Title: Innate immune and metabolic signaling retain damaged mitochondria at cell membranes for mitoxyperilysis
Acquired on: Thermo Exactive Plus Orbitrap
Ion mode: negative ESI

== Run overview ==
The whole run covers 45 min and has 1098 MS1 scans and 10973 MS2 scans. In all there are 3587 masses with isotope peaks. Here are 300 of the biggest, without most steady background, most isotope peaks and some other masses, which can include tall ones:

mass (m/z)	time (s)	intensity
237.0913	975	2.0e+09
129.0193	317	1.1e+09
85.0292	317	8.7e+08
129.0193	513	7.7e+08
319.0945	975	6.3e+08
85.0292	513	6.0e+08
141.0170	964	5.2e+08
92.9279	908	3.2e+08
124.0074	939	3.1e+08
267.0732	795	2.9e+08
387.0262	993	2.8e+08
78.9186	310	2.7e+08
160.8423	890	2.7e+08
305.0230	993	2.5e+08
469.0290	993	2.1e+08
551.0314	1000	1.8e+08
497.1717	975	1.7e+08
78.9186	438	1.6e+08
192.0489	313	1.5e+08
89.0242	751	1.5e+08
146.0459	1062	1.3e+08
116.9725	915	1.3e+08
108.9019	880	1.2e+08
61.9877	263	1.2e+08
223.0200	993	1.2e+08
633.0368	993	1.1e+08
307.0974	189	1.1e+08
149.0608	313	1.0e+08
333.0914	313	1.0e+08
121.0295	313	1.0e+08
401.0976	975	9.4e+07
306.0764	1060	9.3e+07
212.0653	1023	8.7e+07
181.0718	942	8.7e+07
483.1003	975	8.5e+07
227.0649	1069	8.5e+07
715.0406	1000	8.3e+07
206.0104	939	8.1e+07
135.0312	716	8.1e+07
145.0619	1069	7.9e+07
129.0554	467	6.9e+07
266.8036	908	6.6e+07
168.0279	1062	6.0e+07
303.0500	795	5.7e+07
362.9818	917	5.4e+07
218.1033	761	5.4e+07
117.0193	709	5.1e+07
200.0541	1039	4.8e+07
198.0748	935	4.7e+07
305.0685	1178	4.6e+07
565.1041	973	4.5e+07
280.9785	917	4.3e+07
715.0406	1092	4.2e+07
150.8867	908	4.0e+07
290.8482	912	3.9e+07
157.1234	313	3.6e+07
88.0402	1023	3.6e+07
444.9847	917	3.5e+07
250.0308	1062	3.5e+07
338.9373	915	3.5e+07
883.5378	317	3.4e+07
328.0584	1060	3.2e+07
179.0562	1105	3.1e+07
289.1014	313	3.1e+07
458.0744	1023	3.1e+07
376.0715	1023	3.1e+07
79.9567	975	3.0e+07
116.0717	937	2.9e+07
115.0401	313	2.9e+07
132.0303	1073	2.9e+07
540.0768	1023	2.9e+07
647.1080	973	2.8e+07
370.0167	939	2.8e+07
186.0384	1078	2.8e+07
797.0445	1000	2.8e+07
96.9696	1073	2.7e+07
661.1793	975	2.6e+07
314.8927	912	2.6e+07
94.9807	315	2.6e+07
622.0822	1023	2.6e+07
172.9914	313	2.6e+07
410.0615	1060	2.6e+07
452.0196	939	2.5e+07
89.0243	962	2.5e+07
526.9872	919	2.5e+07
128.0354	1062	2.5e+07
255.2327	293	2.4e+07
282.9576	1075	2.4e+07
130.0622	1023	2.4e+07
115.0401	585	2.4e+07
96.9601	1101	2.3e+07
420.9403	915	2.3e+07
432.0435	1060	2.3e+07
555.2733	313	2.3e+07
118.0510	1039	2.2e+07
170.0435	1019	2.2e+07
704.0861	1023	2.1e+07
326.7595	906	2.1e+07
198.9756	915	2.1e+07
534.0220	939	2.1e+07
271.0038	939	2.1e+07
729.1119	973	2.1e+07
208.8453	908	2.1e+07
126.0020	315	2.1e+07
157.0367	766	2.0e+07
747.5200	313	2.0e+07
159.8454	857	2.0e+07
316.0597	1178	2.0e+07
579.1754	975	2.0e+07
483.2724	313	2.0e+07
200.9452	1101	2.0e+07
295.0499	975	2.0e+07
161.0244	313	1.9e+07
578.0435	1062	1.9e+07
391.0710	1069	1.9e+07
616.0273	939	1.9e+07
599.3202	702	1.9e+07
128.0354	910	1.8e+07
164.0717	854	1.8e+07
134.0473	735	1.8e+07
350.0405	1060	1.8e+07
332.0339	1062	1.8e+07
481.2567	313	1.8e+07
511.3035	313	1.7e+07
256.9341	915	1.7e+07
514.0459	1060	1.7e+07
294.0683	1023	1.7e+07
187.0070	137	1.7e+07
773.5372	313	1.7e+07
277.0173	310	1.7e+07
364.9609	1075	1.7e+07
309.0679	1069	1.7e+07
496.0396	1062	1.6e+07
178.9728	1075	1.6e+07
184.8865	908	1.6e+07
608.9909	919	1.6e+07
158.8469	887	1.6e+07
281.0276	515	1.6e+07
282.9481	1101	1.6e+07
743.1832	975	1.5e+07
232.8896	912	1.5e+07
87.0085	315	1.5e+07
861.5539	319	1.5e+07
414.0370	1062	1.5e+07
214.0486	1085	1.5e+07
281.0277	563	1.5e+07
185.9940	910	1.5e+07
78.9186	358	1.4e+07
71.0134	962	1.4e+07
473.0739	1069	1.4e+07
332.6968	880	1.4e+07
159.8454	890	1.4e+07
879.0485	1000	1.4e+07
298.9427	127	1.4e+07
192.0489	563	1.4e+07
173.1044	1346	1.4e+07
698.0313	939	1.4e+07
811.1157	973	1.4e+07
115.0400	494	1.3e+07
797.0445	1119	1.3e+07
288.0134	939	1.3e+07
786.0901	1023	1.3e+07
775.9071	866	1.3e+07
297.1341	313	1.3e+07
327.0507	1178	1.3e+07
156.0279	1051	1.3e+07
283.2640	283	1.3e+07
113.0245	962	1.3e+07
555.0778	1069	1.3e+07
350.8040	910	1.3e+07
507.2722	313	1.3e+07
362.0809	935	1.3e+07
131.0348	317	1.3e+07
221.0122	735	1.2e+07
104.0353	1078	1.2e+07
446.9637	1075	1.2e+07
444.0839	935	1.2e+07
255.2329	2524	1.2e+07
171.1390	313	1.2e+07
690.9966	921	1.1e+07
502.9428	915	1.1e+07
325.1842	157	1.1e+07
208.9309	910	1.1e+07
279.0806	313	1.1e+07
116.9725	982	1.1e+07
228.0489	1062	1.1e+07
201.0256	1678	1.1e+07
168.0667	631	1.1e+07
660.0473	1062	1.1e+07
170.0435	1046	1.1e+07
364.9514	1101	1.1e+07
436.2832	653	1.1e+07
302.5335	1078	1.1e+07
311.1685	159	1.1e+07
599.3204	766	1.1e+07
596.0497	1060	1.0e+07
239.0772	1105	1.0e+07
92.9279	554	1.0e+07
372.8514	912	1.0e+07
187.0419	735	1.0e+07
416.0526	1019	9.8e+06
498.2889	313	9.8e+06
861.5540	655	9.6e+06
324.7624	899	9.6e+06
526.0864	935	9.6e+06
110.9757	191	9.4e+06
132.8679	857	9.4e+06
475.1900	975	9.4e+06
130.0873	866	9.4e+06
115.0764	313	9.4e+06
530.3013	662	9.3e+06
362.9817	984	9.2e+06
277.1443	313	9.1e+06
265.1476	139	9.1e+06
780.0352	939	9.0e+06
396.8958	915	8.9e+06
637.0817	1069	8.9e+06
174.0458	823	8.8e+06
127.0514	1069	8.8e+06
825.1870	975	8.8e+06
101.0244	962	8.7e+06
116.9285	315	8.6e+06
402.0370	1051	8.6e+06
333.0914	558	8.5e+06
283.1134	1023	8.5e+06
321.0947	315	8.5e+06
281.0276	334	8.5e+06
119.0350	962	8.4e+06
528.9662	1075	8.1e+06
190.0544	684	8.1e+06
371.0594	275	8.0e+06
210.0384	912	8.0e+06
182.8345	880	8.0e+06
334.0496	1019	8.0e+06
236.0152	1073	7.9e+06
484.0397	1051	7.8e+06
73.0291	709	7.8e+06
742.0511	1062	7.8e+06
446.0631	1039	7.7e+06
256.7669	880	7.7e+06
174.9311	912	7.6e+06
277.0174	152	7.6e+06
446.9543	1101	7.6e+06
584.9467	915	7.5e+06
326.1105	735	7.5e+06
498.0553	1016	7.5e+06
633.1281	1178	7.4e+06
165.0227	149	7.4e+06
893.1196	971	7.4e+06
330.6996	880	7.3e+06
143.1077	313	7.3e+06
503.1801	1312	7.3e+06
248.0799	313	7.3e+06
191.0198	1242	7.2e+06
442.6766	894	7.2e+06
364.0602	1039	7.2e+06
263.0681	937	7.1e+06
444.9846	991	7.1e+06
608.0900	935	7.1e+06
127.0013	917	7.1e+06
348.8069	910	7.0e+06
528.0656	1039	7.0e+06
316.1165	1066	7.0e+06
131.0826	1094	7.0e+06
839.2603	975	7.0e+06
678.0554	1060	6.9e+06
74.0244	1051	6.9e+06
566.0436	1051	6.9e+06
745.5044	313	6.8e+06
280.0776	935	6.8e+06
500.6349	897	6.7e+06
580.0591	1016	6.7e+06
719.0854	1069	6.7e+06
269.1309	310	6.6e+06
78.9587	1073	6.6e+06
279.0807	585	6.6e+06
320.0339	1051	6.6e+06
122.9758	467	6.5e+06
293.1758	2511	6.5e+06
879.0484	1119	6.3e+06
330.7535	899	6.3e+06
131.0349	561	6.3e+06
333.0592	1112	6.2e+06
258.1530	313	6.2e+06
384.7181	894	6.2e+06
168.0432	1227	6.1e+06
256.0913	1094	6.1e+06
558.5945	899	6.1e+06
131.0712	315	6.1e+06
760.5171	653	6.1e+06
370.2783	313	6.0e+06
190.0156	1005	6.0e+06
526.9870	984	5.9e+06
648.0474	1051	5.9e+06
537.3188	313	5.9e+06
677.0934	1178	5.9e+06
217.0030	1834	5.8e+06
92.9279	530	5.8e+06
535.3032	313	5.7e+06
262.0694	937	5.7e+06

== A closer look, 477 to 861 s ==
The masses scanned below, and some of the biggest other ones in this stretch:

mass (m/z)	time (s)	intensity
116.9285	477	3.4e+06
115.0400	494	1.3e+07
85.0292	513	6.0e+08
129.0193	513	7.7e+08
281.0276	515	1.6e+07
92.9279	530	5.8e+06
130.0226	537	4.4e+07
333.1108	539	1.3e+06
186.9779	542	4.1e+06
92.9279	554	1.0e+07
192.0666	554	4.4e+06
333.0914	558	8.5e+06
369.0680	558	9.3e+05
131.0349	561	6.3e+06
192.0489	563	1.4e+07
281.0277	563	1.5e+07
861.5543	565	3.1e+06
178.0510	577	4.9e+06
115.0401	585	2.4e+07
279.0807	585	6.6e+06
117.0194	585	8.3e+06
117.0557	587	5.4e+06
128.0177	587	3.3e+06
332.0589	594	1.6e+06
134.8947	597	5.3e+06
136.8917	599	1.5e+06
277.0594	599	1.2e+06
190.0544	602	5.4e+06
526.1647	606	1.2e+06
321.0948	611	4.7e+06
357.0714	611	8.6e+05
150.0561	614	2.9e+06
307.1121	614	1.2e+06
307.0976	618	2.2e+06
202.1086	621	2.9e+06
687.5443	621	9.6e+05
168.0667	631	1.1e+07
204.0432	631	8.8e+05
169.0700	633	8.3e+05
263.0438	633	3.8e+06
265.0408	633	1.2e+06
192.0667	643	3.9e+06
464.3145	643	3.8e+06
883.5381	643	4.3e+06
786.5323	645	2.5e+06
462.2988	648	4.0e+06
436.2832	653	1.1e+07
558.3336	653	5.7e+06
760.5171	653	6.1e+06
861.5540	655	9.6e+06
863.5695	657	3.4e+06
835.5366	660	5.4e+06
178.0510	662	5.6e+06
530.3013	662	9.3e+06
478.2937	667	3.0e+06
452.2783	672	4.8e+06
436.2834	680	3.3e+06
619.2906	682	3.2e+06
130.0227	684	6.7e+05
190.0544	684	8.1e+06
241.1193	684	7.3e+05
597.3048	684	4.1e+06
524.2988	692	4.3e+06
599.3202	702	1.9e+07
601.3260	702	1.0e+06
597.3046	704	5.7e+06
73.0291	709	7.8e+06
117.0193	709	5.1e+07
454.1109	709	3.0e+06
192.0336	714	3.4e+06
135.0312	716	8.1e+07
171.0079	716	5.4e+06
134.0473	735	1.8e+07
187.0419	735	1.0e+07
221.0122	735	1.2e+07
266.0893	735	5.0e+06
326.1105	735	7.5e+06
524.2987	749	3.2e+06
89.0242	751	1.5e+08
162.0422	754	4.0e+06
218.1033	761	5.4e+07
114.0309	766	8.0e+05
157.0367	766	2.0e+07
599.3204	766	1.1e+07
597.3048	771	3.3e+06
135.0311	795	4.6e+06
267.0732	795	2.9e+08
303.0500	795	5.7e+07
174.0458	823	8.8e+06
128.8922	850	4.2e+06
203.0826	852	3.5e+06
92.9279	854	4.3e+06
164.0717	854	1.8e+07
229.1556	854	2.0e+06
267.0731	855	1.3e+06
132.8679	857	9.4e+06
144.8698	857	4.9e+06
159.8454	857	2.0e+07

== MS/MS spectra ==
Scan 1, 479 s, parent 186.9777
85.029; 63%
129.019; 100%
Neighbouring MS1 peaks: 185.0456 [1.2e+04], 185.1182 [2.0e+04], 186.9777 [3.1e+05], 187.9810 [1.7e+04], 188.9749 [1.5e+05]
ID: No confident match or formula.

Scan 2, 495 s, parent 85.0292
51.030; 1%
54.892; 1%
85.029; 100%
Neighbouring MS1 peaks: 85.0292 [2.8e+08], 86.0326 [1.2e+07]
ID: Tentative composition C4H5O2-. Another ion of the same compound would help confirm this.

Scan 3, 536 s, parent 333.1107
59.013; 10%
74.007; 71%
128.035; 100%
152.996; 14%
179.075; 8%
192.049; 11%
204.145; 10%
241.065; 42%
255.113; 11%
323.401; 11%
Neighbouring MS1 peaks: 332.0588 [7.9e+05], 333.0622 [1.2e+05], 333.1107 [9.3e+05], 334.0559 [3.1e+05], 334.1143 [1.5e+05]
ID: By mass alone: 128.035 C5H6NO3-, 59.013 C2H3O2-.

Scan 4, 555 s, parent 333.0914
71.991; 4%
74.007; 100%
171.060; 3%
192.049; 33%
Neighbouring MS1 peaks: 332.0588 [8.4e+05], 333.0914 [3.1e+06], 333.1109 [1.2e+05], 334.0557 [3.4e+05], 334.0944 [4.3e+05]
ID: C16H18N2O4S, seen as [M-H]-. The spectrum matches Penicillin G, CC1(C)SC2C(NC(=O)Cc3ccccc3)C(=O)N2C1C(=O)O (MSI level 2).
Fragment ions: m/z 192.049 C10H10NOS- (C6H7NO3 lost) | m/z 171.060 C7H11N2OS- (C9H6O3 lost) | m/z 74.007 C2H4NS- | m/z 71.991 C2H2NS-

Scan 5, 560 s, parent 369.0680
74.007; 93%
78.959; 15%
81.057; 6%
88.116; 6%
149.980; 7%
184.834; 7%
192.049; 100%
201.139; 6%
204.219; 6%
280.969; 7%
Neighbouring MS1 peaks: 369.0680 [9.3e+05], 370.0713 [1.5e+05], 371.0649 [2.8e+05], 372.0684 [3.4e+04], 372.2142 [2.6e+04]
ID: Appears at about the same time as scan 4, and together they fit one molecule, C16H18N2O4S, as [M-H]- there and [M+Cl]- here. [M+Cl]- of C16H18N2O4S; probably Penicillin G, CC1(C)SC2C(NC(=O)Cc3ccccc3)C(=O)N2C1C(=O)O or a near isomer. (p = 0.89).
Fragment ions: m/z 280.969 C12H6ClO4S- (C4H12N2 lost) | m/z 201.139 C13H17N2- (C3HClO4S lost) | m/z 192.049 C10H10NOS- (C6H8ClNO3 lost) | m/z 78.959 CClO2- | m/z 74.007 C2H4NS-

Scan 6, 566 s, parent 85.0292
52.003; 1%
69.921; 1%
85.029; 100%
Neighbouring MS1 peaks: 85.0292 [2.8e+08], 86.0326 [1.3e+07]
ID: Tentative composition C4H5O2-. Another ion of the same compound would help confirm this.

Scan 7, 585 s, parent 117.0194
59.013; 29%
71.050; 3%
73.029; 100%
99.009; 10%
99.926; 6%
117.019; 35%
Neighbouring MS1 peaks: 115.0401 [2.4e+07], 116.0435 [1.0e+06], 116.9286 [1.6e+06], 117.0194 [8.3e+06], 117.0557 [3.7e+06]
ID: [M-H]- of C4H6O4, probably Succinic acid, O=C(O)CCC(=O)O. (p = 0.78).
Ranked candidates for C4H6O4 [M-H]-: Succinic acid, O=C(O)CCC(=O)O (78%) | none of these (22%)
Fragment ions: m/z 117.019 C4H5O4- precursor | m/z 99.009 C4H3O3- (H2O lost) | m/z 73.029 C3H5O2- (CO2 lost) | m/z 59.013 C2H3O2- acetate or sugar cross-ring ion

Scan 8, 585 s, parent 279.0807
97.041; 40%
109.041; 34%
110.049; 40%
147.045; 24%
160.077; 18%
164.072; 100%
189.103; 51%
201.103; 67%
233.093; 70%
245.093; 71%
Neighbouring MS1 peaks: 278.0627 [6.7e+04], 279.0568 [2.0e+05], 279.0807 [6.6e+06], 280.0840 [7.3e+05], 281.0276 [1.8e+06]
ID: [M-H]- of C13H16N2O3S; a weak lead is 3-phenyl-2-(1,3-thiazolidine-4-carbonylamino)propanoic acid, O=C(O)C(Cc1ccccc1)NC(=O)C1CSCN1 or something close to it. (p = 0.61). Likely class: Carboxylic acids and derivatives.
Fragment ions: m/z 245.093 C13H13N2O3- (H2S lost) | m/z 233.093 C12H13N2O3- (CH2S lost) | m/z 201.103 C12H13N2O- (CH2O2S lost) | m/z 189.103 C11H13N2O- (C2H2O2S lost) | m/z 164.072 C9H10NO2- (C4H5NOS lost) | m/z 160.077 C10H10NO- (C3H5NO2S lost) | m/z 147.045 C9H7O2- (C4H8N2OS lost) | m/z 110.049 C5H6N2O-• | m/z 109.041 C5H5N2O- (C8H10O2S lost) | m/z 97.041 C4H5N2O- (C9H10O2S lost)

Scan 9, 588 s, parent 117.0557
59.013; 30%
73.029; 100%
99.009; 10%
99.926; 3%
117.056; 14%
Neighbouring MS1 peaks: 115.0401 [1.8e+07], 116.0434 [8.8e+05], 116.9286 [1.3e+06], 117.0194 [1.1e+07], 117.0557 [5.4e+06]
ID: Likely formula C5H10O3 ([M-H]-, ion C5H9O3-). (p = 0.82) The spectrum may be mixed.
Ranked candidates for C5H10O3 [M-H]-: 3-Hydroxy-2-methyl-[S-(R,R)]-butanoic acid, CC(O)C(C)C(=O)O (41%) | CCCC(O)C(=O)O (6%) | 2-Hydroxy-3-methylbutyric acid, CC(C)C(O)C(=O)O (5%) | 2-hydroxy-2-methylbutyric acid, CCC(C)(O)C(=O)O (4%) | none of these (44%)
Fragment ions: m/z 117.056 C5H9O3- precursor | m/z 73.029 C3H5O2- (C2H4O lost) | m/z 59.013 C2H3O2- (C3H6O lost)

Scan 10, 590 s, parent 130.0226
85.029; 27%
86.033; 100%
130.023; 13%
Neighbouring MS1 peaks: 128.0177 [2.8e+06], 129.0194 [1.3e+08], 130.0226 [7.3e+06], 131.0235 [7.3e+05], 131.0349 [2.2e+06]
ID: The ion is C5H5O4-. What was isolated is the M+1 isotope of that ion.

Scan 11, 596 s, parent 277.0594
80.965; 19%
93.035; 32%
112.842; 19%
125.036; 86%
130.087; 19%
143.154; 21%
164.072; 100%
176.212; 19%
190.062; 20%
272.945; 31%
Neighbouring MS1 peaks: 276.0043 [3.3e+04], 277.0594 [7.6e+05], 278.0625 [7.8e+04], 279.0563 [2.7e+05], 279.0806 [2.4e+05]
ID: [M+Cl]- of C10H14N2O5, probably Thymidine, Cc1cn(C2CC(O)C(CO)O2)c(=O)[nH]c1=O. A better scan would help confirm this. (p = 0.83).
Ranked candidates for C10H14N2O5 [M+Cl]-: Thymidine, Cc1cn(C2CC(O)C(CO)O2)c(=O)[nH]c1=O (83%) | none of these (17%)
Fragment ions: m/z 164.072 C9H10NO2- (CH4ClNO3 lost) | m/z 130.087 C6H12NO2- (C4H2ClNO3 lost) | m/z 125.036 C5H5N2O2- (C5H9ClO3 lost) | m/z 93.035 C6H5O- (C4H9ClN2O4 lost)

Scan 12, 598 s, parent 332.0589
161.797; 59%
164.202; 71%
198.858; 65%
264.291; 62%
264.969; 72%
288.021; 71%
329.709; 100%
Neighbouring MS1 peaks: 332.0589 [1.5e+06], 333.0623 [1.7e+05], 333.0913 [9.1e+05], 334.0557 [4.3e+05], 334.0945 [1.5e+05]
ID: Tentative composition C11H15ClN5O3S-. A better scan would help confirm this. Much of the strong signal is not assigned to this ion.

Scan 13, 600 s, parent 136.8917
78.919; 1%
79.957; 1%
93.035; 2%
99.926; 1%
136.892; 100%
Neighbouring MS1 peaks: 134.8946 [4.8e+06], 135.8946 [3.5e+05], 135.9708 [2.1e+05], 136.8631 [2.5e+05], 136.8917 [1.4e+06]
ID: Reads as inorganic or metal-containing ion. (p = 0.80)

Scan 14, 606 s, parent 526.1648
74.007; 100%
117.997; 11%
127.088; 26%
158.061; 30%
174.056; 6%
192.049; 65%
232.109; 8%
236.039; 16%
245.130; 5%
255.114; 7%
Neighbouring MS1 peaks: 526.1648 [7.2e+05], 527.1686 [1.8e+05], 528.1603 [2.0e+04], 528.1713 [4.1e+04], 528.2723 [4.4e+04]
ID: Likely formula C26H29N3O7S ([M-H]-, ion C26H28N3O7S-). (p = 0.76).
Fragment ions: m/z 255.114 C15H15N2O2- | m/z 245.130 C14H17N2O2- | m/z 236.039 C11H10NO3S- | m/z 232.109 C12H14N3O2- | m/z 192.049 C10H10NOS- | m/z 174.056 C10H8NO2- | m/z 158.061 C10H8NO- | m/z 127.088 C6H11N2O- | m/z 117.997 C3H4NO2S- | m/z 74.007 C2H4NS-

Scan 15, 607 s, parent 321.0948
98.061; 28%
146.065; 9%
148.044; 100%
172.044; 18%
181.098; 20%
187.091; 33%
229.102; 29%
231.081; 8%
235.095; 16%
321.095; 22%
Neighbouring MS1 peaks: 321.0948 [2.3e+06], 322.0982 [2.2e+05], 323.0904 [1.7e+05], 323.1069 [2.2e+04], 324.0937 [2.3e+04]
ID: [M-H]- of C12H22N2O4S2; probably CSCCC(NC(=O)C(CCSC)NC(C)=O)C(=O)O or a near isomer. (p = 0.76).
Fragment ions: m/z 321.095 C12H21N2O4S2- precursor | m/z 235.095 C9H19N2OS2- (C3H2O3 lost) | m/z 231.081 C9H15N2O3S- (C3H6OS lost) | m/z 229.102 C10H17N2O2S- (C2H4O2S lost) | m/z 187.091 C8H15N2OS- (C4H6O3S lost) | m/z 181.098 C9H13N2O2- (C3H8O2S2 lost) | m/z 172.044 C7H10NO2S- (C5H11NO2S lost) | m/z 148.044 C5H10NO2S- (C7H11NO2S lost) | m/z 146.065 C6H12NOS- (C6H9NO3S lost) | m/z 98.061 C5H8NO-

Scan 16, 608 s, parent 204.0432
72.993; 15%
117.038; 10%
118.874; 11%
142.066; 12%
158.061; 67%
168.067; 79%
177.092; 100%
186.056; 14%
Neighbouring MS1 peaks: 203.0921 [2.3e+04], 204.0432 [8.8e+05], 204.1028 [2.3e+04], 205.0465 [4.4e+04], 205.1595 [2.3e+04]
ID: Tentative composition C8H11ClNO3-. Another ion of the same compound would help confirm this.

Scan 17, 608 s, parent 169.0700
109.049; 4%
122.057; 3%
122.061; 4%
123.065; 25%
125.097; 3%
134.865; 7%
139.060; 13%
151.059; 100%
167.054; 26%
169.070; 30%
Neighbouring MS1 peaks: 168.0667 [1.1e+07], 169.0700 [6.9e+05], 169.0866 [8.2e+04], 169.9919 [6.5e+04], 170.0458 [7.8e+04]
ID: The ion is C8H10NO3-. What was isolated is the M+1 isotope of that ion.

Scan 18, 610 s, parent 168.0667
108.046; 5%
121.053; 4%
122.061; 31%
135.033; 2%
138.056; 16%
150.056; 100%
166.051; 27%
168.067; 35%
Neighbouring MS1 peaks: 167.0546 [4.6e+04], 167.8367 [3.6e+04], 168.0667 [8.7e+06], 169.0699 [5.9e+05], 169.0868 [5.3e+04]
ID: Neutral formula C8H11NO3 ([M-H]-); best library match pyridoxine, SMILES Cc1ncc(CO)c(CO)c1O.
Fragment ions: m/z 168.067 C8H10NO3- precursor | m/z 150.056 C8H8NO2- (H2O lost) | m/z 138.056 C7H8NO2- (CH2O lost) | m/z 122.061 C7H8NO- (CH2O2 lost) | m/z 108.046 C6H6NO- (C2H4O2 lost)

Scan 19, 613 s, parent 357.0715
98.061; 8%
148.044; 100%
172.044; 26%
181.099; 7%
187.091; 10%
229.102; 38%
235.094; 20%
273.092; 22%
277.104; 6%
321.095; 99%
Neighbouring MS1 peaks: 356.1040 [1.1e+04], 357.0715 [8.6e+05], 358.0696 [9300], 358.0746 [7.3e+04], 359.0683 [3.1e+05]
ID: Appears at about the same time as scan 15, and together they fit one molecule, C12H22N2O4S2, as [M-H]- there and [M+Cl]- here. [M+Cl]- of C12H22N2O4S2; probably CSCCC(NC(=O)C(CCSC)NC(C)=O)C(=O)O or a near isomer. (p = 0.72).
Fragment ions: m/z 321.095 C12H21N2O4S2- (HCl lost) | m/z 273.092 C11H17N2O4S- | m/z 235.094 C9H19N2OS2- (C3H3ClO3 lost) | m/z 229.102 C10H17N2O2S- (C2H5ClO2S lost) | m/z 187.091 C8H15N2OS- (C4H7ClO3S lost) | m/z 181.099 C9H13N2O2- | m/z 172.044 C7H10NO2S- (C5H12ClNO2S lost) | m/z 148.044 C5H10NO2S- | m/z 98.061 C5H8NO-

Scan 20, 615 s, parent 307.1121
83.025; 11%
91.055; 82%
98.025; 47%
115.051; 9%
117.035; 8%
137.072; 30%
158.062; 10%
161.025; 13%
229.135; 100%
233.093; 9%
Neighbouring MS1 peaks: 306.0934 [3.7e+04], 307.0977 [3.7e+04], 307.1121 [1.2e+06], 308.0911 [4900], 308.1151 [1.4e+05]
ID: [M-H]- of C15H20N2O3S; best candidate, uncertain: benzylpenilloic acid, CC1(C)SC(CNC(=O)Cc2ccccc2)NC1C(=O)O. (p = 0.55). Likely class: Carboxylic acids and derivatives.
Ranked candidates for C15H20N2O3S [M-H]-: benzylpenilloic acid, CC1(C)SC(CNC(=O)Cc2ccccc2)NC1C(=O)O (55%) | CC1(C)CNC(C(NC(=O)Cc2ccccc2)C(=O)O)S1 (3%) | none of these (42%)
Fragment ions: m/z 233.093 C12H13N2O3- (C3H6S lost) | m/z 229.135 C14H17N2O- (CH2O2S lost) | m/z 161.025 C9H5O3- (C6H14N2S lost) | m/z 158.062 C10H8NO- (C5H11NO2S lost) | m/z 137.072 C7H9N2O- (C8H10O2S lost) | m/z 117.035 C8H5O- (C7H14N2O2S lost) | m/z 115.051 C4H7N2O2- (C11H12OS lost) | m/z 98.025 C4H4NO2- | m/z 91.055 C7H7- | m/z 83.025 C3H3N2O-

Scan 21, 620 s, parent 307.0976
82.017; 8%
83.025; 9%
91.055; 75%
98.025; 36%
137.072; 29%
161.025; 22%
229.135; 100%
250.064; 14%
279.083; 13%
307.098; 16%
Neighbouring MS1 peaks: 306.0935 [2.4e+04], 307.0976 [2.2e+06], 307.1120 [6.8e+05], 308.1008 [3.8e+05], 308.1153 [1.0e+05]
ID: Likely formula C19H16O4 ([M-H]-, ion C19H15O4-). Much of the strong signal is not assigned to this ion.

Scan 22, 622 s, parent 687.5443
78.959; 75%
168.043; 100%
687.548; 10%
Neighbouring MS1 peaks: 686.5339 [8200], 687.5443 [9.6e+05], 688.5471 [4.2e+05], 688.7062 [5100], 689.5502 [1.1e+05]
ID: Likely formula C38H77N2O6P ([M-H]-, ion C38H76N2O6P-). (p = 0.77).
Ranked candidates for C38H77N2O6P [M-H]-: CCCCCCCCCCCCCC=CC(O)C(COP(=O)(O)OCCN(C)C)NC(=O)CCCCCCCCCCCCCCC (21%) | none of these (79%)
Fragment ions: m/z 687.548 C38H76N2O6P- precursor | m/z 168.043 C4H11NO4P- | m/z 78.959 O3P-

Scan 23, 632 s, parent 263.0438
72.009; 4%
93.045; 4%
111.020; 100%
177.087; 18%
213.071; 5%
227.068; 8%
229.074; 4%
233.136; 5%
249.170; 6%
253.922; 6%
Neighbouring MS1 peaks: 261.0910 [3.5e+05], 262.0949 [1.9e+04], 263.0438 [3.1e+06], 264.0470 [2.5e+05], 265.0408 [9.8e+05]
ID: [M+Cl]- of C9H12N2O5; a weak lead is deoxyuridine, O=c1ccn(C2CC(O)C(CO)O2)c(=O)[nH]1 or something close to it. A better scan would help confirm this. (p = 0.62).
Ranked candidates for C9H12N2O5 [M+Cl]-: deoxyuridine, O=c1ccn(C2CC(O)C(CO)O2)c(=O)[nH]1 (35%) | CC1OC(n2ccc(=O)[nH]c2=O)C(O)C1O (5%) | none of these (60%)
Fragment ions: m/z 227.068 C9H11N2O5- (HCl lost) | m/z 111.020 C4H3N2O2- (C5H9ClO3 lost) | m/z 93.045 C5H5N2- (C4H7ClO5 lost)

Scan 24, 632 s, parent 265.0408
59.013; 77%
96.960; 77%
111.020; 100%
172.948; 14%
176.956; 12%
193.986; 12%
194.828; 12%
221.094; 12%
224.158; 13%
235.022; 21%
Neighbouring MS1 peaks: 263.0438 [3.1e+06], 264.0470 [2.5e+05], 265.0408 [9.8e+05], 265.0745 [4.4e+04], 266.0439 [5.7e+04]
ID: Tentative composition C9H12ClN2O5-. What was isolated is the M+2 isotope of that ion.

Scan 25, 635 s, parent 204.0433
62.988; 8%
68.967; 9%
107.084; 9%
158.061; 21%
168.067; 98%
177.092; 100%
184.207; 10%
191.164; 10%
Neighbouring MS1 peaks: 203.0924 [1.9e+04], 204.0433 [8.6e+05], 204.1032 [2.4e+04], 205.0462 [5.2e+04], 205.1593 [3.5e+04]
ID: This mass peaks at the same time as that of scan 18, and together they fit one molecule, C8H11NO3, as [M-H]- there and [M+Cl]- here. That would make the ion C8H11ClNO3-.

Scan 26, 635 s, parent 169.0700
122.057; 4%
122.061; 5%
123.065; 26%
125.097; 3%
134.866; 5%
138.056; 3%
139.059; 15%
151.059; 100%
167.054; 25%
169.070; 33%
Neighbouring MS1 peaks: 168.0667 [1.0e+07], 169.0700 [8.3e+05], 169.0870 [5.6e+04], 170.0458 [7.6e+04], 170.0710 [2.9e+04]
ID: The ion is C8H10NO3-. What was isolated is the M+1 isotope of that ion.

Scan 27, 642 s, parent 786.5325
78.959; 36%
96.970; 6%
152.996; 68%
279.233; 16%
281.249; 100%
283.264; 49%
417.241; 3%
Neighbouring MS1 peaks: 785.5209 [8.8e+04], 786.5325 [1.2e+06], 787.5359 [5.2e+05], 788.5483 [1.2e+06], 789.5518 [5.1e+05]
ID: Likely formula C42H78NO10P ([M-H]-, ion C42H77NO10P-). (p = 0.97).
Fragment ions: m/z 283.264 C18H35O2- | m/z 281.249 C18H33O2- | m/z 279.233 C18H31O2- | m/z 152.996 C3H6O5P- | m/z 96.970 H2O4P- | m/z 78.959 O3P-

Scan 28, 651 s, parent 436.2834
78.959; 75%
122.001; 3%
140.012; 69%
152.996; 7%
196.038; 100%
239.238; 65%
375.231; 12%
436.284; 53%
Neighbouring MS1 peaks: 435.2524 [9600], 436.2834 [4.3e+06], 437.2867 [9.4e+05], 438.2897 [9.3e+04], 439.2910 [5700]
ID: The ion is C21H43NO6P-. (p = 1.00).
Fragment ions: m/z 436.284 C21H43NO6P- precursor | m/z 375.231 C19H36O5P- (C2H7NO lost) | m/z 239.238 C16H31O- (C5H12NO5P lost) | m/z 196.038 C5H11NO5P- | m/z 152.996 C3H6O5P- | m/z 140.012 C2H7NO4P- | m/z 78.959 O3P-

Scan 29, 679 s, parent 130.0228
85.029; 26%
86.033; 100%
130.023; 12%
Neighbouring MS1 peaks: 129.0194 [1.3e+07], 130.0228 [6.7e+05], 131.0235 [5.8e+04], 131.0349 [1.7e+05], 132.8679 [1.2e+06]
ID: The ion is C5H5O4-. What was isolated is the M+1 isotope of that ion.

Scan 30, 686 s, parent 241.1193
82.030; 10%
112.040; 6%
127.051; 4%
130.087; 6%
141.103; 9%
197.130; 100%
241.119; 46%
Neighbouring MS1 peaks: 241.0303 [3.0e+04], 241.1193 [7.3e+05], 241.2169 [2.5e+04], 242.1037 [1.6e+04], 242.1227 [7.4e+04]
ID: Likely formula C11H18N2O4 ([M-H]-, ion C11H17N2O4-). (p = 1.00).
Ranked candidates for C11H18N2O4 [M-H]-: Pyroglutamylleucine, CC(C)CC(NC(=O)C1CCC(=O)N1)C(=O)O (24%) | PyroglutamylIsoleucine, CCC(C)C(NC(=O)C1CCC(=O)N1)C(=O)O (24%) | 2-[(5-oxopyrrolidine-2-carbonyl)amino]hexanoic acid, CCCCC(NC(=O)C1CCC(=O)N1)C(=O)O (5%) | none of these (47%)
Fragment ions: m/z 241.119 C11H17N2O4- precursor | m/z 197.130 C10H17N2O2- (CO2 lost) | m/z 141.103 C7H13N2O- (C4H4O3 lost) | m/z 130.087 C6H12NO2- (C5H5NO2 lost) | m/z 112.040 C5H6NO2- (C6H11NO2 lost) | m/z 82.030 C4H4NO- (C7H13NO3 lost)

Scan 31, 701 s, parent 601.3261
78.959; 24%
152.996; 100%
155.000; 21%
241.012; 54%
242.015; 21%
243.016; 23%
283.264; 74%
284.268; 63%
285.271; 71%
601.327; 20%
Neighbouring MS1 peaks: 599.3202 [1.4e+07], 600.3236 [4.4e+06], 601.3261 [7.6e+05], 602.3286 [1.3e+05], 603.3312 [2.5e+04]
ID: Tentative composition C27H52O12P-. What was isolated is the M+2 isotope of that ion. (p = 0.58)

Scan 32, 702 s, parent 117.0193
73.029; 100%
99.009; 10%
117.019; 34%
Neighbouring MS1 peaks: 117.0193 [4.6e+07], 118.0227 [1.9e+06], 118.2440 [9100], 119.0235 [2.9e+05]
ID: Likely formula C4H6O4 ([M-H]-, ion C4H5O4-). (p = 0.99).
Ranked candidates for C4H6O4 [M-H]-: Succinic acid, O=C(O)CCC(=O)O (48%) | none of these (52%)
Fragment ions: m/z 117.019 C4H5O4- precursor | m/z 99.009 C4H3O3- (H2O lost) | m/z 73.029 C3H5O2- (CO2 lost)

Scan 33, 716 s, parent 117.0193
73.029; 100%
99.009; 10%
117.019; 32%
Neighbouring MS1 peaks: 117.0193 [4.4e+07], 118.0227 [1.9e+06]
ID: Likely formula C4H6O4 ([M-H]-, ion C4H5O4-). (p = 0.99).
Ranked candidates for C4H6O4 [M-H]-: Succinic acid, O=C(O)CCC(=O)O (48%) | none of these (52%)
Fragment ions: m/z 117.019 C4H5O4- precursor | m/z 99.009 C4H3O3- (H2O lost) | m/z 73.029 C3H5O2- (CO2 lost)

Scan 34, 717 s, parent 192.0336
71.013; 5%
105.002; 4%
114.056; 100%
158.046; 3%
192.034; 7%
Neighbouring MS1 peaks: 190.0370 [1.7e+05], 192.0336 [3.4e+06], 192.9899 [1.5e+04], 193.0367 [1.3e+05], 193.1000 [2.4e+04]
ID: Likely formula C6H11NO4S ([M-H]-, ion C6H10NO4S-). (p = 1.00).
Ranked candidates for C6H11NO4S [M-H]-: 2-(1-carboxyethylamino)-3-sulfanylpropanoic acid, CC(NC(CS)C(=O)O)C(=O)O (8%) | 2-(2-sulfanylethylamino)butanedioic acid, O=C(O)CC(NCCS)C(=O)O (5%) | none of these (87%)
Fragment ions: m/z 192.034 C6H10NO4S- precursor | m/z 114.056 C5H8NO2- (CH2O2S lost) | m/z 71.013 C3H3O2- (C3H7NO2S lost)

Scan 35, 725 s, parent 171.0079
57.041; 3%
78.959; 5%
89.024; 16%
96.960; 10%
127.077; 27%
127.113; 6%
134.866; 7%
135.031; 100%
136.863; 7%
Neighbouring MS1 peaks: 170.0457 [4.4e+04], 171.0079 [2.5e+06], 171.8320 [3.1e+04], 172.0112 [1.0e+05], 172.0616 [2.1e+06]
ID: The ion is C5H4ClN4O-. (p = 0.99).
Ranked candidates for C5H4N4O [M+Cl]-: Hypoxanthine, Oc1ncnc2nc[nH]c12 (18%) | Allopurinol, Oc1ncnc2n[nH]cc12 (9%) | 2-Hydroxypurine, O=c1ncc2[nH]cnc2[nH]1 (3%) | none of these (70%)
Fragment ions: m/z 135.031 C5H3N4O- (HCl lost)

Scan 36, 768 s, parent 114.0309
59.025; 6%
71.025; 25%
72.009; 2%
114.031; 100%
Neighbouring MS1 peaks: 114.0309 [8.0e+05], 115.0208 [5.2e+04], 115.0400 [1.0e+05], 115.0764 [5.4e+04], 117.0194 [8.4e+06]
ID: Likely formula C3H5N3O2 ([M-H]-, ion C3H4N3O2-). (p = 1.00).
Ranked candidates for C3H5N3O2 [M-H]-: 1,3,5-triazinane-2,4-dione, O=C1NCNC(=O)N1 (11%) | 1,2,4-triazinane-3,5-dione, O=C1CNNC(=O)N1 (8%) | NC1=NC(=O)NC1O (in silico) (6%) | none of these (75%)
Fragment ions: m/z 114.031 C3H4N3O2- precursor | m/z 72.009 C2H2NO2- (CH2N2 lost) | m/z 71.025 C2H3N2O- (HNCO lost)

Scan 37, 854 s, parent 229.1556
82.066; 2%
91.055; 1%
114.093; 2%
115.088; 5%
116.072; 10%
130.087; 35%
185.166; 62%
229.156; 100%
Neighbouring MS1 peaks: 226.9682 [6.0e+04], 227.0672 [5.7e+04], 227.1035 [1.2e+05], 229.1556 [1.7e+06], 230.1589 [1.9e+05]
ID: Likely formula C11H22N2O3 ([M-H]-, ion C11H21N2O3-). (p = 1.00). Likely class: Carboxylic acids and derivatives.
Ranked candidates for C11H22N2O3 [M-H]-: Valylleucine, CC(C)CC(NC(=O)C(N)C(C)C)C(=O)O (24%) | ValylIsoleucine, CCC(C)C(NC(=O)C(N)C(C)C)C(=O)O (15%) | Leucylvaline, CC(C)CC(N)C(=O)NC(C(=O)O)C(C)C (3%) | none of these (58%)
Fragment ions: m/z 229.156 C11H21N2O3- precursor | m/z 185.166 C10H21N2O- (CO2 lost) | m/z 130.087 C6H12NO2- (C5H9NO lost) | m/z 116.072 C5H10NO2- (C6H11NO lost) | m/z 115.088 C5H11N2O- (C6H10O2 lost)

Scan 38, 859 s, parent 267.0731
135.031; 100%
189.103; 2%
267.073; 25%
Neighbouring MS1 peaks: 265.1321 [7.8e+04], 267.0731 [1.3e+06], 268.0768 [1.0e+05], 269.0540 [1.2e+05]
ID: [M-H]- of C10H12N4O5; a weak lead is Inosine, O=c1nc[nH]c2c1ncn2C1OC(CO)C(O)C1O or something close to it. (p = 0.61).
Ranked candidates for C10H12N4O5 [M-H]-: Inosine, O=c1nc[nH]c2c1ncn2C1OC(CO)C(O)C1O (41%) | Allopurinol riboside, OCC1OC(n2ncc3c(O)ncnc32)C(O)C1O (5%) | none of these (54%)
Fragment ions: m/z 267.073 C10H11N4O5- precursor | m/z 135.031 C5H3N4O- (C5H8O4 lost)

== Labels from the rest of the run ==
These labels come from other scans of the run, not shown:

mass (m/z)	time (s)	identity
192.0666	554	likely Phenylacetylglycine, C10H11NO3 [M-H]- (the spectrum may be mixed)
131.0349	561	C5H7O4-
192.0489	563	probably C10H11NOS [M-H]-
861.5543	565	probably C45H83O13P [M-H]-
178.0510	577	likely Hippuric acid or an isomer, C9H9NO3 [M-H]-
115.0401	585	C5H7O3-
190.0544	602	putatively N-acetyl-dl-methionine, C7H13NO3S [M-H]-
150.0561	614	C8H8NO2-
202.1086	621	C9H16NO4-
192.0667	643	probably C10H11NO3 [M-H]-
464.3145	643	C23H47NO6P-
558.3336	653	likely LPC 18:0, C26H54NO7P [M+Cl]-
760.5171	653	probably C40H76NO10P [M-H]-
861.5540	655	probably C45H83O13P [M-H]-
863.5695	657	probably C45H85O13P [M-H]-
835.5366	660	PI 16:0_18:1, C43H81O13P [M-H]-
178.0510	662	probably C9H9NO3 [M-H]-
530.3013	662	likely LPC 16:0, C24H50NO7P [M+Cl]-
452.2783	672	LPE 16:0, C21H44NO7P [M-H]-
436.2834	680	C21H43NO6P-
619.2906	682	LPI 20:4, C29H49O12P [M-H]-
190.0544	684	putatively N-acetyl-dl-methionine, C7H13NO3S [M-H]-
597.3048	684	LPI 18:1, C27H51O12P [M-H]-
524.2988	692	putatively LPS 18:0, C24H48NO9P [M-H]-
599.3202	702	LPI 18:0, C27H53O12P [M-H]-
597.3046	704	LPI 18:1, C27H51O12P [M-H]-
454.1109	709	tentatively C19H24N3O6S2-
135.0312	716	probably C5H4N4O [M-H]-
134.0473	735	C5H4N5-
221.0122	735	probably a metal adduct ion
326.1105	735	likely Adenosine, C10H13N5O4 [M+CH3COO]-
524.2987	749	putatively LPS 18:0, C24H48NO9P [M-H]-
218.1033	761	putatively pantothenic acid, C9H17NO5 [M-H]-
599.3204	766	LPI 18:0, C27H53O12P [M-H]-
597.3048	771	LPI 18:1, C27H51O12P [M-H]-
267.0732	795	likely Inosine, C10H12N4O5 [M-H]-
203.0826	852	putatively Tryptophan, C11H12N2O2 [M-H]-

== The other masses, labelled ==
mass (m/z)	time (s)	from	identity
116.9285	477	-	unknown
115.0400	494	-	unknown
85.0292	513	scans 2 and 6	tentatively C4H5O2-
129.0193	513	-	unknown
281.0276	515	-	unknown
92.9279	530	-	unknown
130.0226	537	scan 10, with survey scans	probably an isotope peak of 129.0193
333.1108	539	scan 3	unknown
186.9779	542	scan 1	unknown
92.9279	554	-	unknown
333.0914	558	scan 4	putatively Penicillin G, C16H18N2O4S [M-H]-
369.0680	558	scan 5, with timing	probably [M+Cl]- of the molecule that gives 333.0914 (putatively Penicillin G)
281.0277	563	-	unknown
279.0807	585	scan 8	tentatively 3-phenyl-2-(1,3-thiazolidine-4-carbonylamino)propanoic acid or an isomer, C13H16N2O3S [M-H]-
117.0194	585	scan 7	likely Succinic acid, C4H6O4 [M-H]-
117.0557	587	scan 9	probably C5H10O3 [M-H]- (the spectrum may be mixed)
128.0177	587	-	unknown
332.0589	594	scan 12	tentatively C11H15ClN5O3S- (the spectrum may be mixed)
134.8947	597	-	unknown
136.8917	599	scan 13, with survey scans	probably an isotope peak of 134.8947
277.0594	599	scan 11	likely Thymidine, C10H14N2O5 [M+Cl]-
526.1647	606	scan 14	probably C26H29N3O7S [M-H]-
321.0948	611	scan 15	likely CSCCC(NC(=O)C(CCSC)NC(C)=O)C(=O)O or an isomer, C12H22N2O4S2 [M-H]-
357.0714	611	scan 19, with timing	probably [M+Cl]- of the molecule that gives 321.0948 (likely CSCCC(NC(=O)C(CCSC)NC(C)=O)C(=O)O or an isomer)
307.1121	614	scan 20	tentatively benzylpenilloic acid, C15H20N2O3S [M-H]-
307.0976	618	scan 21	probably C19H16O4 [M-H]- (the spectrum may be mixed)
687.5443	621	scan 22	probably C38H77N2O6P [M-H]-
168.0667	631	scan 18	putatively pyridoxine, C8H11NO3 [M-H]-
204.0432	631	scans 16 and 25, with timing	probably [M+Cl]- of the molecule that gives 168.0667 (putatively pyridoxine)
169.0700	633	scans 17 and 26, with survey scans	probably an isotope peak of 168.0667
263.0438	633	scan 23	tentatively deoxyuridine or an isomer, C9H12N2O5 [M+Cl]-
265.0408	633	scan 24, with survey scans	probably an isotope peak of 263.0438
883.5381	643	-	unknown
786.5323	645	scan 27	probably C42H78NO10P [M-H]-
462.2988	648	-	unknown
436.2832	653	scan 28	C21H43NO6P-
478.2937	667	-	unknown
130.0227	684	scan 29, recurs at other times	perhaps an isotope peak of C5H5O4- (perhaps background, or a peak's tail)
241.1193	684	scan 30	probably C11H18N2O4 [M-H]-
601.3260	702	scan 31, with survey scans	probably an isotope peak of 599.3202
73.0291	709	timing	probably an in-source fragment of the molecule that gives 117.0193 (C4H6O4)
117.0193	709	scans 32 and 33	probably C4H6O4 [M-H]-
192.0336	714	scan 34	probably C6H11NO4S [M-H]-
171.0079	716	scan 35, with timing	probably [M+Cl]- of the molecule that gives 135.0312 (C5H4N4O)
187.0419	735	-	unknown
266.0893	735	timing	probably [M-H]- of the molecule that gives 326.1105 (likely Adenosine)
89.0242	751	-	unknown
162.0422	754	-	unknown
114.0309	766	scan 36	probably C3H5N3O2 [M-H]-
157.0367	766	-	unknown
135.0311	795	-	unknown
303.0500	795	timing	probably [M+Cl]- of the molecule that gives 267.0732 (likely Inosine)
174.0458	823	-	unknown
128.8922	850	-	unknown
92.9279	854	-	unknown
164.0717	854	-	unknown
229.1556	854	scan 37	probably C11H22N2O3 [M-H]-
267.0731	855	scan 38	tentatively Inosine or an isomer, C10H12N4O5 [M-H]-
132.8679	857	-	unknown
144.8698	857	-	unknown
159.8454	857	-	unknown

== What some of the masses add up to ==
- At 558 s, 2 masses probably come from one molecule, putatively Penicillin G (C16H18N2O4S): 333.0914 [M-H]- and 369.0680 [M+Cl]-.
- At 611 s, 2 masses probably come from one molecule, likely CSCCC(NC(=O)C(CCSC)NC(C)=O)C(=O)O or an isomer (C12H22N2O4S2): 321.0948 [M-H]- and 357.0714 [M+Cl]-.
- At 631 s, 2 masses probably come from one molecule, putatively pyridoxine (C8H11NO3): 168.0667 [M-H]- and 204.0432 [M+Cl]-.
- At 709 s, 2 masses probably come from one molecule, C4H6O4: 117.0193 [M-H]- and 73.0291 fragment.
- At 716 s, 2 masses probably come from one molecule, C5H4N4O: 135.0312 [M-H]- and 171.0079 [M+Cl]-.
- At 735 s, 2 masses probably come from one molecule, likely Adenosine (C10H13N5O4): 326.1105 [M+CH3COO]- and 266.0893 [M-H]-.
- At 795 s, 2 masses probably come from one molecule, likely Inosine (C10H12N4O5): 267.0732 [M-H]- and 303.0500 [M+Cl]-.